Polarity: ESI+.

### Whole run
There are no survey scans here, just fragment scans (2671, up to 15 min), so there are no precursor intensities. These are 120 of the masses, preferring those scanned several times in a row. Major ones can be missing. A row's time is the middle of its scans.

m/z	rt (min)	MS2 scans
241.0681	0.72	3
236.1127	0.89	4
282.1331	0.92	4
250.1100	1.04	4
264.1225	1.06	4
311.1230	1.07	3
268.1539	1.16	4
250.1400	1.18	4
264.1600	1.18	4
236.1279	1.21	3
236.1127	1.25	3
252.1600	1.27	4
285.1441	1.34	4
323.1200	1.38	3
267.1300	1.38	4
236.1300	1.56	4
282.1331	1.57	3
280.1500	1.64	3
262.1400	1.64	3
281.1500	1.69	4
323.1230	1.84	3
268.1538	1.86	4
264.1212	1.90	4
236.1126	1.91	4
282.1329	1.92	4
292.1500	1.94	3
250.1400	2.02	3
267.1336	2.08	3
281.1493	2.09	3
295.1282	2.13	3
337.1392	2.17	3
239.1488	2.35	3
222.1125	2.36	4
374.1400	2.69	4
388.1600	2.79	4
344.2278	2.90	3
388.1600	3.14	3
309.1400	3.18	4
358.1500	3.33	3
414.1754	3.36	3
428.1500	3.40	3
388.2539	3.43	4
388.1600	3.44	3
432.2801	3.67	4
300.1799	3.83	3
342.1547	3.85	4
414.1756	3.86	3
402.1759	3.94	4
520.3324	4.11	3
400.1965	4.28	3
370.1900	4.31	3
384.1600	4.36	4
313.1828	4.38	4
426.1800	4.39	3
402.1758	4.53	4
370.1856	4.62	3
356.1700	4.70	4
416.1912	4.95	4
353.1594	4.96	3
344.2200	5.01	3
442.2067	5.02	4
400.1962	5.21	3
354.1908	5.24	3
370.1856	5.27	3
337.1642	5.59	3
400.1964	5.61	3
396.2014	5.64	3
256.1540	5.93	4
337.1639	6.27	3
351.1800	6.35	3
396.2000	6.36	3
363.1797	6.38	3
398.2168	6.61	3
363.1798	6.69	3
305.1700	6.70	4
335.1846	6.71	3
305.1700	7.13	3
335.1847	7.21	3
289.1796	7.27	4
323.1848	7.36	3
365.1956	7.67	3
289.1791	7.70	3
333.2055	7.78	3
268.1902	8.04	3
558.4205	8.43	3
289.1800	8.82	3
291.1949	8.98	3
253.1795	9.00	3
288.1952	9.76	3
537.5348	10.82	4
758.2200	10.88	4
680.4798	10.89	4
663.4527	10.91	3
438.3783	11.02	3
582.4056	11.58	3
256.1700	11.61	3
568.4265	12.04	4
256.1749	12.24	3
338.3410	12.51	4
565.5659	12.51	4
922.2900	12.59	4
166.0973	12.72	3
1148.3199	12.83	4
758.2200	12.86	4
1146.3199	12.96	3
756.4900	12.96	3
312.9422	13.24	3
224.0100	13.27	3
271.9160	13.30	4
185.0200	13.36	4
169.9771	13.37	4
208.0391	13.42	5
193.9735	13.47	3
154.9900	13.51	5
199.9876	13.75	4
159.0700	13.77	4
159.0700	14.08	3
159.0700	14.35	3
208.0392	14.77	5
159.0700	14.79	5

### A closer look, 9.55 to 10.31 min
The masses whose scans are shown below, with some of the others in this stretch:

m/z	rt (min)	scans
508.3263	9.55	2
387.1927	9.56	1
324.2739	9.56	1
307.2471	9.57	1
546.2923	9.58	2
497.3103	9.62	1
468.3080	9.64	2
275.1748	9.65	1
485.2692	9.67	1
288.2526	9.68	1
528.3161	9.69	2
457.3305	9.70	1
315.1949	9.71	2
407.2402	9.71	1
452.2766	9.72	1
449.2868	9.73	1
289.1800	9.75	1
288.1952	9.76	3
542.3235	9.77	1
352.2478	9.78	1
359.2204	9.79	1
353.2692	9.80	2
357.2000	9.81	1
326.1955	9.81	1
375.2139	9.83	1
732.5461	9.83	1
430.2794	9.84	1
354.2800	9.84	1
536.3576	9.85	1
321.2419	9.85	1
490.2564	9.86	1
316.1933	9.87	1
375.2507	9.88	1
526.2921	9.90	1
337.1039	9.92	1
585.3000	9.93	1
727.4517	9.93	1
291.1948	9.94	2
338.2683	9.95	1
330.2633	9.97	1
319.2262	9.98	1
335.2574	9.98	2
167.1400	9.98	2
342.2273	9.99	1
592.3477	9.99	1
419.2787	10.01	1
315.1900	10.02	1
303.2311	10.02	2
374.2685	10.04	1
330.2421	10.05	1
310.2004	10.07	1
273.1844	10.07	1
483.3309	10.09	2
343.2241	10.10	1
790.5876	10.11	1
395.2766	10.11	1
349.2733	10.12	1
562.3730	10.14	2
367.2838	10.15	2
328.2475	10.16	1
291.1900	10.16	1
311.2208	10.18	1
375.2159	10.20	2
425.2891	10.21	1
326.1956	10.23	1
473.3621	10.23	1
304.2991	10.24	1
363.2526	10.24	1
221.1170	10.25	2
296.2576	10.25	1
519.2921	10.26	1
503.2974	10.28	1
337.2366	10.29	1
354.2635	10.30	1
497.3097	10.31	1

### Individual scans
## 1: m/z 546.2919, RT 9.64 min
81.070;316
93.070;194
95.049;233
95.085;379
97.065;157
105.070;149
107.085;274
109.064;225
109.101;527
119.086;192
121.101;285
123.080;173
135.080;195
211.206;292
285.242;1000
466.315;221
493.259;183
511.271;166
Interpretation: Tentatively the lipid SQMG 14:0 (C23H44O11S, [M+NH4]+).

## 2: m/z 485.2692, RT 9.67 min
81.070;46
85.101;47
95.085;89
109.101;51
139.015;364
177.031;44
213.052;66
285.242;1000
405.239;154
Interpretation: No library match. No formula scored well. Low-mass fragments fit 109.101 C8H13+, 95.085 C7H11+.

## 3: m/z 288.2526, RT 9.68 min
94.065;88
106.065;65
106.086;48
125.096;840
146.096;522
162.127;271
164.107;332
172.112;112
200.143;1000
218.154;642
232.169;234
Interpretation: The ion is C16H34NO3+. A better scan would help confirm this. Some main peaks are unassigned, so the spectrum may be mixed.

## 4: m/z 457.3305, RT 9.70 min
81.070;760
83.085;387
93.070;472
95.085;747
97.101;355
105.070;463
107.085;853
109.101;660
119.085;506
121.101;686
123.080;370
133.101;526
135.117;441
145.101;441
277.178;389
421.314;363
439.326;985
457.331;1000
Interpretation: The ion is C29H45O4+.

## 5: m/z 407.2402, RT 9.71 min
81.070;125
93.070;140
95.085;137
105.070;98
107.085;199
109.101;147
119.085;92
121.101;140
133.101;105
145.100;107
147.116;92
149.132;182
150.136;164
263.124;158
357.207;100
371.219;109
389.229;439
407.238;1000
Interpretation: Fragments: 389.229 C21H34NaO5+, 149.132 C11H17+, 109.101 C8H13+, 107.085 C8H11+, 95.085 C7H11+, 93.070 C7H9+. Likely formula C21H36O6 ([M+Na]+, ion C21H36NaO6+).

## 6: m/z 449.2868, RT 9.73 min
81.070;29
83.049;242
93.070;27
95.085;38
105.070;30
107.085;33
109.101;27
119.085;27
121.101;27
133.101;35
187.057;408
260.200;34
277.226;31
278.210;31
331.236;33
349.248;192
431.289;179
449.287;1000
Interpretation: Tentative composition C24H42NaO6+. This ion alone may not settle the call.

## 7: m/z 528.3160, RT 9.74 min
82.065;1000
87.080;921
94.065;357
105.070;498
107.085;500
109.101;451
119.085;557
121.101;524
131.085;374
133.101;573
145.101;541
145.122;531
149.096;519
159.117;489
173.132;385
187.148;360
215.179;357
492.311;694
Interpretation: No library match. No formula scored well. Low-mass fragments fit 149.096 C10H13O+, 145.122 C8H17O2+, 119.085 C9H11+, 87.080 C5H11O+, 82.065 C5H8N+.

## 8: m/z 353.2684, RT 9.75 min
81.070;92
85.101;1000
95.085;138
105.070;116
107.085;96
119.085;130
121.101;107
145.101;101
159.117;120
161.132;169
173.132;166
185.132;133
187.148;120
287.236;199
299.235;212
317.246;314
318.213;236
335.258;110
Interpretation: Likely formula C21H36O4 ([M+H]+, ion C21H37O4+).

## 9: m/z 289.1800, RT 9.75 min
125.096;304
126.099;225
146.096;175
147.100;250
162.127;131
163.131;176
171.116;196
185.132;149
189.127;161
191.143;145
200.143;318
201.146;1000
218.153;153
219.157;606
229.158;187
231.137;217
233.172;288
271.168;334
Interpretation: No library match. No formula scored well. Precursor loses H2O to 271.168, C2H4O2 to 229.158. Low-mass fragments fit 171.116 C13H15+, 125.096 C8H13O+.

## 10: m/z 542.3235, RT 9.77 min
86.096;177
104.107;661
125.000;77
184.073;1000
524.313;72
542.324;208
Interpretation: Level 3: LPC 20:5 | C28H48NO7P | [M+H]+.

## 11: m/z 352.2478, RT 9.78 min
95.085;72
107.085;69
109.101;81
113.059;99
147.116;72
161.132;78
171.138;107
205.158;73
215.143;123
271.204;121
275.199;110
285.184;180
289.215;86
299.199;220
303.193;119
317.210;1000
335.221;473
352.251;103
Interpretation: Assigned ions: 335.221 C20H31O4+, 317.210 C20H29O3+, 299.199 C20H27O2+, 285.184 C19H25O2+. Likely formula C20H30O4 ([M+NH4]+, ion C20H34NO4+).

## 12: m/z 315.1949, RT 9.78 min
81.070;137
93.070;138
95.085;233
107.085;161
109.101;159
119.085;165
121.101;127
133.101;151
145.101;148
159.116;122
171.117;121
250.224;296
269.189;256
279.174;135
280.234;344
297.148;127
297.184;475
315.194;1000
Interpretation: Peaks explained: 297.184 C20H25O2+, 269.189 C19H25O+, 119.085 C9H11+, 109.101 C8H13+, 107.085 C8H11+, 95.085 C7H11+. The ion is C20H27O3+.

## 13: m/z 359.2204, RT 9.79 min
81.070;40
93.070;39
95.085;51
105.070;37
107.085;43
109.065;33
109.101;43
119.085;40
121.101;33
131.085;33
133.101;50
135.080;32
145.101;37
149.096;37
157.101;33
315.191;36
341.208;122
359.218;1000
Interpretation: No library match. No formula scored well. Low-mass fragments fit 119.085 C9H11+, 109.101 C8H13+, 107.085 C8H11+, 95.085 C7H11+, 81.070 C6H9+.

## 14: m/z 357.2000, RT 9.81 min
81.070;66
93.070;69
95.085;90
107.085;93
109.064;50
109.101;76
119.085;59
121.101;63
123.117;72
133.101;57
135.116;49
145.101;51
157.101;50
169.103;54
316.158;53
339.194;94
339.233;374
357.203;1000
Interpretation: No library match. No formula scored well. Low-mass fragments fit 123.117 C9H15+, 109.101 C8H13+, 107.085 C8H11+, 95.085 C7H11+, 93.070 C7H9+.

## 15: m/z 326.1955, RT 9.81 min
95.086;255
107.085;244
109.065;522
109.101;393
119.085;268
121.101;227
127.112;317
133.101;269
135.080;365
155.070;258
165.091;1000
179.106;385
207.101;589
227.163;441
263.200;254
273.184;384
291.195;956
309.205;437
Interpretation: Tentative composition C17H28NO5+.

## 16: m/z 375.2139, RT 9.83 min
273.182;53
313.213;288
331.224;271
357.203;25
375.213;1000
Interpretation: Likely formula C20H32O5 ([M+Na]+, ion C20H32NaO5+).
Chance of each structure for C20H32O5 [M+Na]+:
  Neorustmicin D, CCC1OC(=O)C(C)C(O)C(=O)CC(C)=CC(C)C(O)C(C)=CC1C, p=0.16
  Narbonolide, CCC1OC(=O)C(C)C(=O)C(C)C(O)C(C)CC(C)C(=O)C=CC1C, p=0.08
  Neorustmicin C, CCC1OC(=O)C(C)C(O)C(C)=CC(=O)CC(C)C(O)C(C)=CC1C, p=0.07
  none of these, p=0.69

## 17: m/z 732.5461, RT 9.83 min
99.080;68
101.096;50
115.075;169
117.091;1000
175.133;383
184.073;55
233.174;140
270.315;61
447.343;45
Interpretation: Likely PPG (12), CC(O)COC(C)COC(C)COC(C)COC(C)COC(C)COC(C)COC(C)COC(C)COC(C)COC(C)COC(C)CO (C36H74O13, [M+NH4]+). Class: Organooxygen compounds.
Chance of each structure for C36H74O13 [M+NH4]+:
  PPG (12), CC(O)COC(C)COC(C)COC(C)COC(C)COC(C)COC(C)COC(C)COC(C)COC(C)COC(C)COC(C)CO, p=0.89
  none of these, p=0.11

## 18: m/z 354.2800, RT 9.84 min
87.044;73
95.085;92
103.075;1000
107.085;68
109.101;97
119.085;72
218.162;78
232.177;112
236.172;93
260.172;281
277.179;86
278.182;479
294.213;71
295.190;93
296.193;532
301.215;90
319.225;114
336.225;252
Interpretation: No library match. No formula scored well. Low-mass fragments fit 119.085 C9H11+, 109.101 C8H13+, 103.075 C5H11O2+, 95.085 C7H11+, 87.044 C4H7O2+.

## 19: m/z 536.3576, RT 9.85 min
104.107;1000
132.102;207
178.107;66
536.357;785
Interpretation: The ion is C30H50NO7+. A better scan would help confirm this.

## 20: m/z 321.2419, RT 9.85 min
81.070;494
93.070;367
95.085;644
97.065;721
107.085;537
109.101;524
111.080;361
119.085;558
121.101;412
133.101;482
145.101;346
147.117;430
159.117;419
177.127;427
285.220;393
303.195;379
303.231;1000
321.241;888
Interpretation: Assigned product ions: 303.231 C20H31O2+, 119.085 C9H11+, 109.101 C8H13+, 107.085 C8H11+, 97.065 C6H9O+, 95.085 C7H11+. The ion is C20H33O3+.

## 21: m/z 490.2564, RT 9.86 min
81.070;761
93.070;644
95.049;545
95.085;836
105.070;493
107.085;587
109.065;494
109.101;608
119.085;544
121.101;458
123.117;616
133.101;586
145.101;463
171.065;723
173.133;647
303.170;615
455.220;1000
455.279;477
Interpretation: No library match. Candidate ion formulas, none certain: C30H36NO5+ 0.12. Low-mass fragments fit 173.133 C13H17+, 171.065 C8H11O4+, 95.085 C7H11+, 93.070 C7H9+, 81.070 C6H9+.

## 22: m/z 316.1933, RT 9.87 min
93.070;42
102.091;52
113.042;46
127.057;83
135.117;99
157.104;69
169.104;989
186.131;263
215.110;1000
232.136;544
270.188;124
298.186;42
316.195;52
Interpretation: Likely formula C16H29NO3S ([M+H]+, ion C16H30NO3S+).

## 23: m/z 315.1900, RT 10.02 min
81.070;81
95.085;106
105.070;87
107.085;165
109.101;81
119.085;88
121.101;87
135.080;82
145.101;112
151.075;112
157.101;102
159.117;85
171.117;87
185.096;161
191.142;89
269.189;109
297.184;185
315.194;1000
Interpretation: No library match. No formula scored well. Low-mass fragments fit 157.101 C12H13+, 151.075 C9H11O2+, 119.085 C9H11+, 107.085 C8H11+, 95.085 C7H11+.

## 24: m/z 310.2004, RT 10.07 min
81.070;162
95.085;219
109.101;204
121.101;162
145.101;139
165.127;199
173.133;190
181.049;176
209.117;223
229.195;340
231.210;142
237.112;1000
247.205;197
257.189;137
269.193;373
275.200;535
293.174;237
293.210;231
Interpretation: Fragments: 293.174 C17H25O4+, 237.112 C13H17O4+. Likely formula C17H24O4 ([M+NH4]+, ion C17H28NO4+).

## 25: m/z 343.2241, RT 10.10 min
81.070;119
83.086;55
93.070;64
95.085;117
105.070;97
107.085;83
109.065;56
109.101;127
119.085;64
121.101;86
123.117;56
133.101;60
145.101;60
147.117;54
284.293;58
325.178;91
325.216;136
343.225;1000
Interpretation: The ion is C20H32NaO3+. This ion alone may not settle the call.

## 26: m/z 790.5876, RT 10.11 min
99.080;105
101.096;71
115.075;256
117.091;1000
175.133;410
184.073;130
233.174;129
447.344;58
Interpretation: Peaks explained: 233.174 C12H25O4+, 175.133 C9H19O3+, 117.091 C6H13O2+, 115.075 C6H11O2+, 101.096 C6H13O+, 99.080 C6H11O+. Likely CC(O)COC(C)COC(C)COC(C)COC(C)COC(C)COC(C)COC(C)COC(C)COC(C)COC(C)COC(C)COC(C)CO (C39H80O14, [M+NH4]+). Class: Organooxygen compounds.
Chance of each structure for C39H80O14 [M+NH4]+:
  CC(O)COC(C)COC(C)COC(C)COC(C)COC(C)COC(C)COC(C)COC(C)COC(C)COC(C)COC(C)COC(C)CO, p=0.76
  none of these, p=0.24

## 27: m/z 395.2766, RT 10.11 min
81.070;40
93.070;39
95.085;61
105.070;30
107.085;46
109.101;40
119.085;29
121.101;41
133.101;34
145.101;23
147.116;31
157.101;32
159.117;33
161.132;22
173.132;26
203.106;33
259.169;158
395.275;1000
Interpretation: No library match. No formula scored well. Low-mass fragments fit 109.101 C8H13+, 107.085 C8H11+, 95.085 C7H11+, 93.070 C7H9+, 81.070 C6H9+.

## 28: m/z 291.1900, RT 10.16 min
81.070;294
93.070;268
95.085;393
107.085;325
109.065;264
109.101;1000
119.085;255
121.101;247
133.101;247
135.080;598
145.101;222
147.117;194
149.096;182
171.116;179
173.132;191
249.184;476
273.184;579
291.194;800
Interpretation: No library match. No formula scored well. Low-mass fragments fit 109.101 C8H13+, 107.085 C8H11+, 95.085 C7H11+, 93.070 C7H9+, 81.070 C6H9+.

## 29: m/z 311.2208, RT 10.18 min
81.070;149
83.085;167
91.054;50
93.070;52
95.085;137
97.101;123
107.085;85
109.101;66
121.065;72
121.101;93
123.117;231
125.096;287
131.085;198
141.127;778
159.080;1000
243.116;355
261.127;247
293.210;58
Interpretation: Tentative composition C18H31O4+.

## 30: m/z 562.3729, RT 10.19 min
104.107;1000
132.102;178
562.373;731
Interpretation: Tentative composition C32H52NO7+. Class: Glycerolipids.

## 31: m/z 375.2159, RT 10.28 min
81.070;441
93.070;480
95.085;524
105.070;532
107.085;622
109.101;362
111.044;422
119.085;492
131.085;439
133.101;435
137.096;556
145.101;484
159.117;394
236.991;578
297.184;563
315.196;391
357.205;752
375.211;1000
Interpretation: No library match. No formula scored well. Precursor loses H2O to 357.205, C2H4O2 to 315.196. Low-mass fragments fit 137.096 C9H13O+, 119.085 C9H11+, 107.085 C8H11+, 105.070 C8H9+, 95.085 C7H11+.

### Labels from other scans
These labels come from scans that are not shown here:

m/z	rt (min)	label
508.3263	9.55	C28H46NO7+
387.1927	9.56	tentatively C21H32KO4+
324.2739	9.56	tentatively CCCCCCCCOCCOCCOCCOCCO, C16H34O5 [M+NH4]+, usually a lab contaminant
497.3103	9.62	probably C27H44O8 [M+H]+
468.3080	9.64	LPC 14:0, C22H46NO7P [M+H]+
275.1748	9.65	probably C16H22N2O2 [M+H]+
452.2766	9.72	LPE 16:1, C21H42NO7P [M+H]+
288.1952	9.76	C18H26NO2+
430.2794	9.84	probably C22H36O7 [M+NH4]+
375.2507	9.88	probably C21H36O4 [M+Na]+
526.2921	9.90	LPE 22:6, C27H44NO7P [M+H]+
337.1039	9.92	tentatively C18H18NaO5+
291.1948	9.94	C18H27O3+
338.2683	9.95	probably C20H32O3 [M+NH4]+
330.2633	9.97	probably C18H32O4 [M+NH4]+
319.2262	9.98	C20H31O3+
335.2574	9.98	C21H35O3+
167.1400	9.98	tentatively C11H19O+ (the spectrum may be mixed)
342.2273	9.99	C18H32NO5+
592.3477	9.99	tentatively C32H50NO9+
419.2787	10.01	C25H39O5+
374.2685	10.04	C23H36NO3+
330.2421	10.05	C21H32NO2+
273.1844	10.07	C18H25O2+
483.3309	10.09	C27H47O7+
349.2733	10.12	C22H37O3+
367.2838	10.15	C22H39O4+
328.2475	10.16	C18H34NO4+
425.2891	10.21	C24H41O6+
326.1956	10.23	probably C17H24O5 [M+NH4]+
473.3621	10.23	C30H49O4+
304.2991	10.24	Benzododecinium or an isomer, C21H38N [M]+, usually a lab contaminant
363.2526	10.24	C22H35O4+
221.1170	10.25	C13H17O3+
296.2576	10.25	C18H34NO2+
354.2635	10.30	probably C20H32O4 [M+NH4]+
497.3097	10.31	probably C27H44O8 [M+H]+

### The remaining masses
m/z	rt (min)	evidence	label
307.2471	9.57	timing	probably [M+H]+ of the molecule that gives 324.2739 (tentatively CCCCCCCCOCCOCCOCCOCCO), usually a lab contaminant
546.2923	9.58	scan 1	tentatively SQMG 14:0, C23H44O11S [M+NH4]+
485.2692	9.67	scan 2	unknown
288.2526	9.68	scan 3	probably C16H34NO3+ (the spectrum may be mixed)
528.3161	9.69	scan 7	unknown
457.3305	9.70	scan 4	C29H45O4+
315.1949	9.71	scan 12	C20H27O3+
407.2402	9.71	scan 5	probably C21H36O6 [M+Na]+
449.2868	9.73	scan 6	tentatively C24H42NaO6+
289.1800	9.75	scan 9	unknown
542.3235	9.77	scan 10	LPC 20:5, C28H48NO7P [M+H]+
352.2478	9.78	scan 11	probably C20H30O4 [M+NH4]+
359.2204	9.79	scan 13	unknown
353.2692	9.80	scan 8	probably C21H36O4 [M+H]+
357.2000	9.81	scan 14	unknown
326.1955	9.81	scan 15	tentatively C17H28NO5+
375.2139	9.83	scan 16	probably C20H32O5 [M+Na]+
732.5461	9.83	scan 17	likely PPG (12), C36H74O13 [M+NH4]+, usually a lab contaminant
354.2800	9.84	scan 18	unknown
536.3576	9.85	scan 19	probably C30H50NO7+
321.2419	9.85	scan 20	C20H33O3+
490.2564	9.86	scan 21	unknown
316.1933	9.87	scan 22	probably C16H29NO3S [M+H]+
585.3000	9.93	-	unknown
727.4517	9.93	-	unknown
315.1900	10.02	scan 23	unknown
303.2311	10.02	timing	probably [M+H-H2O]+ of the molecule that gives 338.2683 (C20H32O3)
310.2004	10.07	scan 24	probably C17H24O4 [M+NH4]+
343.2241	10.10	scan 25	probably C20H32NaO3+
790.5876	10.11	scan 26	likely CC(O)COC(C)COC(C)COC(C)COC(C)COC(C)COC(C)COC(C)COC(C)COC(C)COC(C)COC(C)COC(C)CO, C39H80O14 [M+NH4]+, usually a lab contaminant
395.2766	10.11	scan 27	unknown
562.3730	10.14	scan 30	tentatively C32H52NO7+
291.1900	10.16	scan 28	unknown
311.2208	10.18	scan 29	tentatively C18H31O4+
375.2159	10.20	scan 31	unknown
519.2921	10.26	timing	probably [M+Na]+ of the molecule that gives 497.3097 (C27H44O8)
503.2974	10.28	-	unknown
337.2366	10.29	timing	probably [M+H]+ of the molecule that gives 354.2635 (C20H32O4)

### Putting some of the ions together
- At 9.56 min, 2 masses probably come from one molecule, tentatively CCCCCCCCOCCOCCOCCOCCO (C16H34O5), usually a lab contaminant: 324.2739 [M+NH4]+ and 307.2471 [M+H]+.
- At 9.95 min, 2 masses probably come from one molecule, C20H32O3: 338.2683 [M+NH4]+ and 303.2311 [M+H-H2O]+.
- At 10.30 min, 2 masses probably come from one molecule, C20H32O4: 354.2635 [M+NH4]+ and 337.2366 [M+H]+.
- At 10.31 min, 2 masses probably come from one molecule, C27H44O8: 497.3097 [M+H]+ and 519.2921 [M+Na]+.